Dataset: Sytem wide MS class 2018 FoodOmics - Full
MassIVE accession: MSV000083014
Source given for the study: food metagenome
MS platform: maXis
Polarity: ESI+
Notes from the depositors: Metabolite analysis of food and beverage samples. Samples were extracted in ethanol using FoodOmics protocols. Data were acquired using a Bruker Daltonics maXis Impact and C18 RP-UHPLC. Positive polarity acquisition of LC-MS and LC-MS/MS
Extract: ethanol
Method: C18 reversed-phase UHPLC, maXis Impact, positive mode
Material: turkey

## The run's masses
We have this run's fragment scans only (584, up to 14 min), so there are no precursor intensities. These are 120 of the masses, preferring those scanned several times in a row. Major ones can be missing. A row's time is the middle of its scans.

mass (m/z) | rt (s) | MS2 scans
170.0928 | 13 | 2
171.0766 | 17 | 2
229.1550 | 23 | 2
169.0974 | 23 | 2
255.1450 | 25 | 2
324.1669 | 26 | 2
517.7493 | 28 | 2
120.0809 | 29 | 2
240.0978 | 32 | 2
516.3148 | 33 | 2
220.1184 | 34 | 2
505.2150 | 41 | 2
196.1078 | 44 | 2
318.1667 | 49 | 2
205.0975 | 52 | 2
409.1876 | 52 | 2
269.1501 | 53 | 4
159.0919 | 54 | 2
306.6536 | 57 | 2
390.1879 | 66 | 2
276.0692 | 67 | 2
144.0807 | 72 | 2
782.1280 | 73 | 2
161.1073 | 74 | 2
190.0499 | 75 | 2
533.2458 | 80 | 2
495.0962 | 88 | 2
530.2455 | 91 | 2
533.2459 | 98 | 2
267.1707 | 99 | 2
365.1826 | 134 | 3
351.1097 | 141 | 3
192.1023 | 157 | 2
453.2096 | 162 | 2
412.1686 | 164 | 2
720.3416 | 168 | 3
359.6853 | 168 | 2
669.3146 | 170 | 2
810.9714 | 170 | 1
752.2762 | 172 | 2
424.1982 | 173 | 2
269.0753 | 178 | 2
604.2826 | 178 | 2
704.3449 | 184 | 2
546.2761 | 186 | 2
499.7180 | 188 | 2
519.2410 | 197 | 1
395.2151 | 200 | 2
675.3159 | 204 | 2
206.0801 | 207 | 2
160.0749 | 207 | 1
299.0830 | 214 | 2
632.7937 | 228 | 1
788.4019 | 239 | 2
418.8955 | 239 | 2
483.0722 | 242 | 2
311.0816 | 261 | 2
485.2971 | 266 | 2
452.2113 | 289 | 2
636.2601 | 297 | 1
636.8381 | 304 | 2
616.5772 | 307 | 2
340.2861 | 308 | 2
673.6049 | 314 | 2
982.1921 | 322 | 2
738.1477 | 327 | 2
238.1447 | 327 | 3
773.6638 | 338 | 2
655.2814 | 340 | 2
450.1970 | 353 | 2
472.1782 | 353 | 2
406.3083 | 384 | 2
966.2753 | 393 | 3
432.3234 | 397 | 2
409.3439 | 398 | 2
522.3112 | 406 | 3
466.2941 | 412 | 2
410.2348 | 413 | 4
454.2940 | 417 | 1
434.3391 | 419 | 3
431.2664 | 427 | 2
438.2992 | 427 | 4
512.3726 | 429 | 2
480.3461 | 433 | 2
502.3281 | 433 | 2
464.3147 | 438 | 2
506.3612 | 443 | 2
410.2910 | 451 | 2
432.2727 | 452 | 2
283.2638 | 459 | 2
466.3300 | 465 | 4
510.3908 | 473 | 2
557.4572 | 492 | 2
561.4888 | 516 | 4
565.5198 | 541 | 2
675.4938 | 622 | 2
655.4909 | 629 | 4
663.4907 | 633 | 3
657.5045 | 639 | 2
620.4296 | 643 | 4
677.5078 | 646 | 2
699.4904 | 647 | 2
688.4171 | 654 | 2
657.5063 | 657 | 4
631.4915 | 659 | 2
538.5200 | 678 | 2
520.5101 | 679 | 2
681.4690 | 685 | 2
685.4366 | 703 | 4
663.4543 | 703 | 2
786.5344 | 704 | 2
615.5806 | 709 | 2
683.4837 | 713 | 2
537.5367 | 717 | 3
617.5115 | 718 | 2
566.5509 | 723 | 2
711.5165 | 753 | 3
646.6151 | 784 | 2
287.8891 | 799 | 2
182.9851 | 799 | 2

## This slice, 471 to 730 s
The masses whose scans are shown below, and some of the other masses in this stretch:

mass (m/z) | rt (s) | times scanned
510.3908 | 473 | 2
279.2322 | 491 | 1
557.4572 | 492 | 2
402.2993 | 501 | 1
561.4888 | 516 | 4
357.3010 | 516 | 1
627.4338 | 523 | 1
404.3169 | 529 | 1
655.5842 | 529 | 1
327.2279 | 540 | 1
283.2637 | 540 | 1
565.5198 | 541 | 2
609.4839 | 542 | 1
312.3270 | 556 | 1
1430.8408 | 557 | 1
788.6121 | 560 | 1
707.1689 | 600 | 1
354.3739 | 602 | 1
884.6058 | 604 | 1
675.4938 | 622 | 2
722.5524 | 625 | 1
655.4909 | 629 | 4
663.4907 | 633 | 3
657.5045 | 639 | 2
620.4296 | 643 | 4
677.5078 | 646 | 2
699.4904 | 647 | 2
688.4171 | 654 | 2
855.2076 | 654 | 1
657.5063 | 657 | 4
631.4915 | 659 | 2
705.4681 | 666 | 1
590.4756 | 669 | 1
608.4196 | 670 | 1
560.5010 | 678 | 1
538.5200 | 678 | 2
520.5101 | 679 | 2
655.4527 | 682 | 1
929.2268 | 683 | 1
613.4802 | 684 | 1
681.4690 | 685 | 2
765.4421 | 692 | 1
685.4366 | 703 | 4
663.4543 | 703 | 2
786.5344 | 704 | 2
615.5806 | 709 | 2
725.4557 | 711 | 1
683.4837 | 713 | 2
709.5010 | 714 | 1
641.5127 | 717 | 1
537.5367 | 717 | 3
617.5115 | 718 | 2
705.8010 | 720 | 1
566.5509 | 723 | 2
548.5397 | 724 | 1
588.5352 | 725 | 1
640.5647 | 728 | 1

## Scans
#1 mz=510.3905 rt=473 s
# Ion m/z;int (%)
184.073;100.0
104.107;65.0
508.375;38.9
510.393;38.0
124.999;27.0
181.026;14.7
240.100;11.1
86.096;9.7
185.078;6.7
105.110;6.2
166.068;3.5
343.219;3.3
C26H57NO6P+; most likely C26H56NO6P as [M+H]+. No structure assigned.
Annotated peaks: m/z 510.393 C26H57NO6P+ (precursor) | m/z 240.100 C8H19NO5P+ | m/z 184.073 C5H15NO4P+ | m/z 181.026 C5H10O5P+ | m/z 124.999 C2H6O4P+ | m/z 104.107 C5H14NO+ | m/z 86.096 C5H12N+

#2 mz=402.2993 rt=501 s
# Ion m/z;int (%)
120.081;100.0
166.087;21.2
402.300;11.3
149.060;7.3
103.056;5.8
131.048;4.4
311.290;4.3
Tentatively the lipid FA 16:1 amide of phenylalanine (C25H39NO3, [M+H]+).
Annotated peaks: m/z 402.300 C25H40NO3+ (precursor) | m/z 166.087 C9H12NO2+ | m/z 149.060 C9H9O2+ | m/z 120.081 C8H10N+

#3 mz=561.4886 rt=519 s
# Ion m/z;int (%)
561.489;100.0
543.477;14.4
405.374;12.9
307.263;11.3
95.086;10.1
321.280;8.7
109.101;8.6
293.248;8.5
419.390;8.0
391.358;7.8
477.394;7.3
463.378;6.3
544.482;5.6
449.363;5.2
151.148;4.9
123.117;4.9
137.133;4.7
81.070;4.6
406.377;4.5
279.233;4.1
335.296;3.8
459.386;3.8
Ion formula C36H65O4+; adduct and structure open. Likely class: Fatty Acyls.
Annotated peaks: m/z 561.489 C36H65O4+ (precursor) | m/z 543.477 C36H63O3+ (loss of H2O) | m/z 477.394 C30H53O4+ (loss of C6H12) | m/z 463.378 C29H51O4+ (loss of C7H14) | m/z 459.386 C30H51O3+ | m/z 449.363 C28H49O4+ | m/z 419.390 C28H51O2+ | m/z 405.374 C27H49O2+ | m/z 391.358 C26H47O2+ | m/z 335.296 C22H39O2+ | m/z 321.280 C21H37O2+ | m/z 307.263 C20H35O2+ | m/z 293.248 C19H33O2+ | m/z 279.233 C18H31O2+ | m/z 151.148 C11H19+ | m/z 137.133 C10H17+ | m/z 123.117 C9H15+ | m/z 109.101 C8H13+ | m/z 95.086 C7H11+ | m/z 81.070 C6H9+

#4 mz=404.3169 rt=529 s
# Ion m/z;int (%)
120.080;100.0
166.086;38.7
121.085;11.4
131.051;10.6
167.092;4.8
Neutral formula C25H41NO3 ([M+H]+); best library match Phe-C16:0, SMILES N(C(=O)CCCCCCCCCCCCCCC)C(Cc1ccccc1)C(=O)O. Alternative with the same formula: FA 16:0 amide of phenylalanine.
Annotated peaks: m/z 166.086 C9H12NO2+ | m/z 120.080 C8H10N+

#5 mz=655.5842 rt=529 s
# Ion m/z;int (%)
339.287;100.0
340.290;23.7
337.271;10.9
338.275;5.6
Ion formula C38H80NaO6+; adduct and structure open.
Annotated peaks: m/z 339.287 C19H40NaO3+

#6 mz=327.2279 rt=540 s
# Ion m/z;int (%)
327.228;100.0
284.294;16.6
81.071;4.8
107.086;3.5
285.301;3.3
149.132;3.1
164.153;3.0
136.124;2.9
Fragments with one fitting formula: 149.132 C11H17+, 107.086 C8H11+, 81.071 C6H9+.

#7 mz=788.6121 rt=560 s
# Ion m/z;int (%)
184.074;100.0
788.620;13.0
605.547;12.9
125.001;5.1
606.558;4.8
C44H87NO8P+; most likely C44H86NO8P as [M+H]+. No structure assigned.
Annotated peaks: m/z 788.620 C44H87NO8P+ (precursor) | m/z 184.074 C5H15NO4P+

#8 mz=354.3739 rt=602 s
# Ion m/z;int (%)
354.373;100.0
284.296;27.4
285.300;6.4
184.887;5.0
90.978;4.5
[M+H]+ of C23H47NO; probably amylamine-C18:0, CCCCCCCCCCCCCCCCCC(=O)NCCCCC or a near isomer.
Annotated peaks: m/z 354.373 C23H48NO+ (precursor) | m/z 284.296 C18H38NO+ (loss of C5H10)
Ranked candidates for C23H47NO [M+H]+: amylamine-C18:0, CCCCCCCCCCCCCCCCCC(=O)NCCCCC, p=0.23 | N-pentan-3-yloctadecanamide, CCCCCCCCCCCCCCCCCC(=O)NC(CC)CC, p=0.09 | N-(3-methylbutyl)octadecanamide, CCCCCCCCCCCCCCCCCC(=O)NCCC(C)C, p=0.04 | something else, p=0.64

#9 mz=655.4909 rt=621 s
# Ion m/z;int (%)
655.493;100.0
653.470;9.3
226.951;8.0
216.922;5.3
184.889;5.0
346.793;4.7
Best ion formula, uncertain: C39H68NaO6+. A better scan would help confirm this.

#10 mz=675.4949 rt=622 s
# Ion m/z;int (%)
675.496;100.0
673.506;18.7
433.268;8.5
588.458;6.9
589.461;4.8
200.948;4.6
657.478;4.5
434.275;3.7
C37H68N2NaO7+; most likely C37H68N2O7 as [M+Na]+. No structure assigned.
Annotated peaks: m/z 675.496 C37H68N2NaO7+ (precursor) | m/z 657.478 C37H66N2NaO6+ (loss of H2O) | m/z 589.461 C35H61N2O5+ | m/z 588.458 C34H63NNaO5+ (loss of C3H5NO2) | m/z 434.275 C22H39N2NaO5+• | m/z 433.268 C22H38N2NaO5+
Ranked candidates for C37H68N2O7 [M+Na]+: CCCCCCCC=CC(CCCCCCC(=O)NCC(=O)NC(CO)C(=O)O)OC(=O)CCCCCCCCCCCCCC, p=0.44 | CC(C)CCCCCCCC=CCCC(=O)OC(CCCCCCCCCCCC(C)C)CC(=O)NCC(=O)NC(CO)C(=O)O, p=0.05 | CCCCCCC=CC(CCCCCCCC(=O)NCC(=O)NC(CO)C(=O)O)OC(=O)CCCCCCCCCCCCCC (in silico), p=0.04 | something else, p=0.47

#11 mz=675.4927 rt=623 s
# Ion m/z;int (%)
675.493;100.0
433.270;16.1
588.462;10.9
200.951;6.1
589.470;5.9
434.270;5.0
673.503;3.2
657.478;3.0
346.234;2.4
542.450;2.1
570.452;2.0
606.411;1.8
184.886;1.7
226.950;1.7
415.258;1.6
C37H68N2NaO7+; most likely C37H68N2O7 as [M+Na]+. No structure assigned.
Annotated peaks: m/z 675.493 C37H68N2NaO7+ (precursor) | m/z 657.478 C37H66N2NaO6+ (loss of H2O) | m/z 433.270 C22H38N2NaO5+ | m/z 415.258 C22H36N2NaO4+ | m/z 346.234 C19H33NNaO3+
Ranked candidates for C37H68N2O7 [M+Na]+: CCCCCCCC=CC(CCCCCCC(=O)NCC(=O)NC(CO)C(=O)O)OC(=O)CCCCCCCCCCCCCC, p=0.44 | CC(C)CCCCCCCC=CCCC(=O)OC(CCCCCCCCCCCC(C)C)CC(=O)NCC(=O)NC(CO)C(=O)O, p=0.05 | CCCCCCC=CC(CCCCCCCC(=O)NCC(=O)NC(CO)C(=O)O)OC(=O)CCCCCCCCCCCCCC (in silico), p=0.04 | something else, p=0.47

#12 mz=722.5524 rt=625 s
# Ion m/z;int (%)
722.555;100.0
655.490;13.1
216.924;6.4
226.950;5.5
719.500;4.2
Ion formula C40H77NNaO8+; adduct and structure open. This ion alone may not settle the call.

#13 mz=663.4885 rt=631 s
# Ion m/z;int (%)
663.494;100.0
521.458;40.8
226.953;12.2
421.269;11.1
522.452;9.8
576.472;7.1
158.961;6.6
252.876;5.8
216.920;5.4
Best ion formula, uncertain: C36H68N2NaO7+. A better scan would help confirm this.
Annotated peaks: m/z 663.494 C36H68N2NaO7+ (precursor) | m/z 521.458 C33H61O4+ | m/z 421.269 C21H38N2NaO5+
Ranked candidates for C36H68N2O7 [M+Na]+: CC(C)CCCCCCCCCCCC(=O)OC(CCCCCCCCCCC(C)C)CC(=O)NCC(=O)NC(CO)C(=O)O, p=0.18 | Topostin D (D640), CCCCCCCCCCCCCC(CC(=O)NCC(=O)NC(CO)C(=O)O)OC(=O)CCCCCCCCCCCC(C)C, p=0.06 | something else, p=0.76

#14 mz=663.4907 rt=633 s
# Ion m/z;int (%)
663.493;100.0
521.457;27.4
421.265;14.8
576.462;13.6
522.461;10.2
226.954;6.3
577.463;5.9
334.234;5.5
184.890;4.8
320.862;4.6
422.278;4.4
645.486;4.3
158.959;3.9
Tentatively Topostin D (D640), CCCCCCCCCCCCCC(CC(=O)NCC(=O)NC(CO)C(=O)O)OC(=O)CCCCCCCCCCCC(C)C or a related isomer (C36H68N2O7, [M+Na]+).
Annotated peaks: m/z 663.493 C36H68N2NaO7+ (precursor) | m/z 421.265 C21H38N2NaO5+ | m/z 334.234 C18H33NNaO3+

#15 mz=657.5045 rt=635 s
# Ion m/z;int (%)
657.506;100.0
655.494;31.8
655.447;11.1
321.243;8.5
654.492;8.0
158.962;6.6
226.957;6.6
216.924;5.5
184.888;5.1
Ion formula C39H70NaO6+; adduct and structure open. A better scan would help confirm this.

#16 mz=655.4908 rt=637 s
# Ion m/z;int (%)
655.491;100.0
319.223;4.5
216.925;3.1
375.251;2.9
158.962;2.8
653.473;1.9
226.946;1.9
Best ion formula, uncertain: C39H68NaO6+. A better scan would help confirm this.

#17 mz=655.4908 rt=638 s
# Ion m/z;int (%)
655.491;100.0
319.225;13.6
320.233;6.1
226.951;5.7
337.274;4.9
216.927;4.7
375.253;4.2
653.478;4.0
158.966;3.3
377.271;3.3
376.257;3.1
C39H68NaO6+; most likely C39H68O6 as [M+Na]+. No structure assigned. A better scan would help confirm this.
Annotated peaks: m/z 655.491 C39H68NaO6+ (precursor) | m/z 377.271 C23H37O4+ | m/z 337.274 C21H37O3+ | m/z 319.225 C18H32NaO3+

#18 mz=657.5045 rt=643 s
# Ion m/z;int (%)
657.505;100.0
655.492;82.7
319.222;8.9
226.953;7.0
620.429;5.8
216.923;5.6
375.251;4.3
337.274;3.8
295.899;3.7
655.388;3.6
Best ion formula, uncertain: C39H70NaO6+.

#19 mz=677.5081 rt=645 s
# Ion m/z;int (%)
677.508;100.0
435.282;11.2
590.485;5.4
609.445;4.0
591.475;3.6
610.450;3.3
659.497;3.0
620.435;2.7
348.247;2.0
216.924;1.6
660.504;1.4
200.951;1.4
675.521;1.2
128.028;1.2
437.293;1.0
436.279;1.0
C37H70N2NaO7+; most likely C37H70N2O7 as [M+Na]+. No structure assigned. A better scan would help confirm this.
Annotated peaks: m/z 677.508 C37H70N2NaO7+ (precursor) | m/z 660.504 C37H69N2NaO6+• | m/z 659.497 C37H68N2NaO6+ (loss of H2O) | m/z 620.435 C33H61N2NaO7+• | m/z 609.445 C32H62N2NaO7+ (loss of C5H8) | m/z 591.475 C35H63N2O5+ | m/z 435.282 C22H40N2NaO5+
Ranked candidates for C37H70N2O7 [M+Na]+: CC(C)CCCCCCCCCCCC(=O)OC(CCCCCCCCCCCC(C)C)CC(=O)NCC(=O)NC(CO)C(=O)O, p=0.43 | NAGlySer 15:0/17:0, CCCCCCCCCCCCCCC(=O)OC(CCCCCCCC)CCCCCCCC(=O)NCC(=O)NC(CO)C(=O)O, p=0.06 | CCCC(C)CCCCCCCCCC(CC(=O)NCC(=O)NC(CO)C(=O)O)OC(=O)CCCCCCCCCCCC(C)C, p=0.04 | something else, p=0.47

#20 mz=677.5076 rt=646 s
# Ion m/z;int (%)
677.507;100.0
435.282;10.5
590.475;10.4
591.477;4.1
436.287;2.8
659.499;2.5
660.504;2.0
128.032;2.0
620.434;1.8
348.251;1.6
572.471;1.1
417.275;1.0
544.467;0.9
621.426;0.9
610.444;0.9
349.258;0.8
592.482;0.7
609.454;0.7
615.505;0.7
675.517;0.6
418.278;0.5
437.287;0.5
C37H70N2NaO7+; most likely C37H70N2O7 as [M+Na]+. No structure assigned.
Annotated peaks: m/z 677.507 C37H70N2NaO7+ (precursor) | m/z 660.504 C37H69N2NaO6+• | m/z 659.499 C37H68N2NaO6+ (loss of H2O) | m/z 620.434 C33H61N2NaO7+• | m/z 615.505 C36H68N2NaO4+ (loss of CH2O3) | m/z 544.467 C33H63NNaO3+ | m/z 435.282 C22H40N2NaO5+ | m/z 417.275 C22H38N2NaO4+ | m/z 349.258 C18H37O6+ | m/z 348.251 C19H35NNaO3+ | m/z 128.032 C3H7NNaO3+
Ranked candidates for C37H70N2O7 [M+Na]+: CC(C)CCCCCCCCCCCC(=O)OC(CCCCCCCCCCCC(C)C)CC(=O)NCC(=O)NC(CO)C(=O)O, p=0.48 | NAGlySer 15:0/17:0, CCCCCCCCCCCCCCC(=O)OC(CCCCCCCC)CCCCCCCC(=O)NCC(=O)NC(CO)C(=O)O, p=0.07 | CCCC(C)CCCCCCCCCC(CC(=O)NCC(=O)NC(CO)C(=O)O)OC(=O)CCCCCCCCCCCC(C)C, p=0.05 | something else, p=0.40

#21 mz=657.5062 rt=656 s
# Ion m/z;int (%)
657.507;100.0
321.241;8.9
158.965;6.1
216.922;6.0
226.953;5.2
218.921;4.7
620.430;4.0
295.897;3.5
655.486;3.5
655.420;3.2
Ion formula C39H70NaO6+; adduct and structure open. A better scan would help confirm this.

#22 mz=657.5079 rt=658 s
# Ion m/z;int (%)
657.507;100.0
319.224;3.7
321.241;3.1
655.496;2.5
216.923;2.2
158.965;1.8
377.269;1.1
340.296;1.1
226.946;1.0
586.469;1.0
C39H70NaO6+; most likely C39H70O6 as [M+Na]+. No structure assigned.
Annotated peaks: m/z 657.507 C39H70NaO6+ (precursor) | m/z 377.269 C23H37O4+ | m/z 319.224 C18H32NaO3+

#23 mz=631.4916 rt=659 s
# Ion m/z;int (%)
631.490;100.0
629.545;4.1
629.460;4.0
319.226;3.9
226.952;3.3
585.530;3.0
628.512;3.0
Ion formula C37H68NaO6+; adduct and structure open. A better scan would help confirm this.

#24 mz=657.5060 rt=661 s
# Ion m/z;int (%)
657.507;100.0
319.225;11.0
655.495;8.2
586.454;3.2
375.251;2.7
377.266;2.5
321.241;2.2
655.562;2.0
Best ion formula, uncertain: C39H70NaO6+. A better scan would help confirm this.
Annotated peaks: m/z 657.507 C39H70NaO6+ (precursor) | m/z 586.454 C35H63NaO5+• | m/z 377.266 C21H38NaO4+

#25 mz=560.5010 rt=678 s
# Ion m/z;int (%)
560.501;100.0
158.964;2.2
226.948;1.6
Ion formula C34H67NNaO3+; adduct and structure open. This ion alone may not settle the call.

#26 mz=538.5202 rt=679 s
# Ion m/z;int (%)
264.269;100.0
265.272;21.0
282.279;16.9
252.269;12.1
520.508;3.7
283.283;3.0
Lipid: Cer 18:1;O2/16:0 (C34H67NO3, [M+H]+). Double-bond positions are not determined.
Annotated peaks: m/z 282.279 C18H36NO+ | m/z 264.269 C18H34N+ | m/z 252.269 C17H34N+

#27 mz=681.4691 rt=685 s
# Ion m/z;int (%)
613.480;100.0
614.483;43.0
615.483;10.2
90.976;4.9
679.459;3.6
Ranked ion formulas (unconfirmed): C39H70O5PS+, score 0.12.

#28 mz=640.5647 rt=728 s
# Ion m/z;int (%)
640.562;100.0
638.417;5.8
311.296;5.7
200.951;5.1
Ion formula C40H75NNaO3+; adduct and structure open. This ion alone may not settle the call.

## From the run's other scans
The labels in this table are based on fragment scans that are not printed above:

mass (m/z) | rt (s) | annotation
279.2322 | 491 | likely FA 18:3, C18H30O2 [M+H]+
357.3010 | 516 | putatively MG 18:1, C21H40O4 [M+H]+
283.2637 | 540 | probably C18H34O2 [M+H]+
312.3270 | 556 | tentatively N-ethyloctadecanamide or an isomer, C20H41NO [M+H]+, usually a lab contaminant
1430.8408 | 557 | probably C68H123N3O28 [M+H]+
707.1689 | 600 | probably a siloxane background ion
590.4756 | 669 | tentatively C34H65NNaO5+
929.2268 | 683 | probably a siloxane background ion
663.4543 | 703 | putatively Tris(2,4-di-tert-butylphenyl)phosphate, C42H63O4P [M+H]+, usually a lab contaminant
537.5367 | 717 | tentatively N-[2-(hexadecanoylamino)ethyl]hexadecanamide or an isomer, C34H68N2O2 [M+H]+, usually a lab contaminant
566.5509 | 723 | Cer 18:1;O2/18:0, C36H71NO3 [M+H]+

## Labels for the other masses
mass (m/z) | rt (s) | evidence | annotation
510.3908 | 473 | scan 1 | probably C26H56NO6P [M+H]+
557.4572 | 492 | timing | probably [2M+H]+ of the molecule that gives 279.2322 (likely FA 18:3)
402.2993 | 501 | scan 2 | tentatively FA 16:1 amide of phenylalanine, C25H39NO3 [M+H]+
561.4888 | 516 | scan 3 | C36H65O4+
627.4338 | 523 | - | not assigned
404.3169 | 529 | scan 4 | putatively Phe-C16:0 or an isomer, C25H41NO3 [M+H]+
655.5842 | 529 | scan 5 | C38H80NaO6+
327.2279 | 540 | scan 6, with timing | probably [M+2Na-H]+ of the molecule that gives 283.2637 (C18H34O2)
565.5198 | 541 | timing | probably [2M+H]+ of the molecule that gives 283.2637 (C18H34O2)
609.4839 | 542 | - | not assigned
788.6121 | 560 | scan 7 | probably C44H86NO8P [M+H]+
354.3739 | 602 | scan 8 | likely amylamine-C18:0 or an isomer, C23H47NO [M+H]+
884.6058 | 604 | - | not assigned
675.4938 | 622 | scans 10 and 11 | probably C37H68N2O7 [M+Na]+
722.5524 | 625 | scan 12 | probably C40H77NNaO8+
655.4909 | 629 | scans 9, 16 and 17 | probably C39H68O6 [M+Na]+
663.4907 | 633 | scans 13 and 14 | tentatively Topostin D (D640) or an isomer, C36H68N2O7 [M+Na]+
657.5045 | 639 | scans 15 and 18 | probably C39H70NaO6+
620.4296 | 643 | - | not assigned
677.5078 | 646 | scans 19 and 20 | probably C37H70N2O7 [M+Na]+
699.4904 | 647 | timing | probably [M+2Na-H]+ of the molecule that gives 677.5078 (C37H70N2O7)
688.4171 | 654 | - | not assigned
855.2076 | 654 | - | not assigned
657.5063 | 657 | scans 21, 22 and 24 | probably C39H70O6 [M+Na]+
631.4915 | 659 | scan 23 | probably C37H68NaO6+
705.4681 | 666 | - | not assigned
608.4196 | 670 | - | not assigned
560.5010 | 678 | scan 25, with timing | probably [M+Na]+ of the molecule that gives 538.5200 (Cer 18:1;O2/16:0)
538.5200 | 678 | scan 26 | Cer 18:1;O2/16:0, C34H67NO3 [M+H]+
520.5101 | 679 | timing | probably [M+H-H2O]+ of the molecule that gives 538.5200 (Cer 18:1;O2/16:0)
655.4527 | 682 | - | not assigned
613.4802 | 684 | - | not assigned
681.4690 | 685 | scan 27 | not assigned
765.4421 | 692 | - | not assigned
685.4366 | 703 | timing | probably [M+Na]+ of the molecule that gives 663.4543 (putatively Tris(2,4-di-tert-butylphenyl)phosphate), usually a lab contaminant
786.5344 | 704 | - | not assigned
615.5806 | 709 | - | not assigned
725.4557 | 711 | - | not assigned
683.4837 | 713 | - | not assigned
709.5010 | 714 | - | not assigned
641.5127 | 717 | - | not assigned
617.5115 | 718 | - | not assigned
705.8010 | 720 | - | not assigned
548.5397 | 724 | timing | probably [M+H-H2O]+ of the molecule that gives 566.5509 (Cer 18:1;O2/18:0)
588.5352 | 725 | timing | probably [M+Na]+ of the molecule that gives 566.5509 (Cer 18:1;O2/18:0)
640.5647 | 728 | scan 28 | probably C40H75NNaO3+

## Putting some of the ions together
- At 491 s, 2 masses probably come from one molecule, likely FA 18:3 (C18H30O2): 279.2322 [M+H]+ and 557.4572 [2M+H]+.
- At 540 s, 3 masses probably come from one molecule, C18H34O2: 283.2637 [M+H]+, 327.2279 [M+2Na-H]+ and 565.5198 [2M+H]+.
- At 646 s, 2 masses probably come from one molecule, C37H70N2O7: 677.5078 [M+Na]+ and 699.4904 [M+2Na-H]+.
- At 678 s, 3 masses probably come from one molecule, Cer 18:1;O2/16:0 (C34H67NO3): 538.5200 [M+H]+, 560.5010 [M+Na]+ and 520.5101 [M+H-H2O]+.
- At 703 s, 2 masses probably come from one molecule, putatively Tris(2,4-di-tert-butylphenyl)phosphate (C42H63O4P), usually a lab contaminant: 663.4543 [M+H]+ and 685.4366 [M+Na]+.
- At 723 s, 3 masses probably come from one molecule, Cer 18:1;O2/18:0 (C36H71NO3): 566.5509 [M+H]+, 588.5352 [M+Na]+ and 548.5397 [M+H-H2O]+.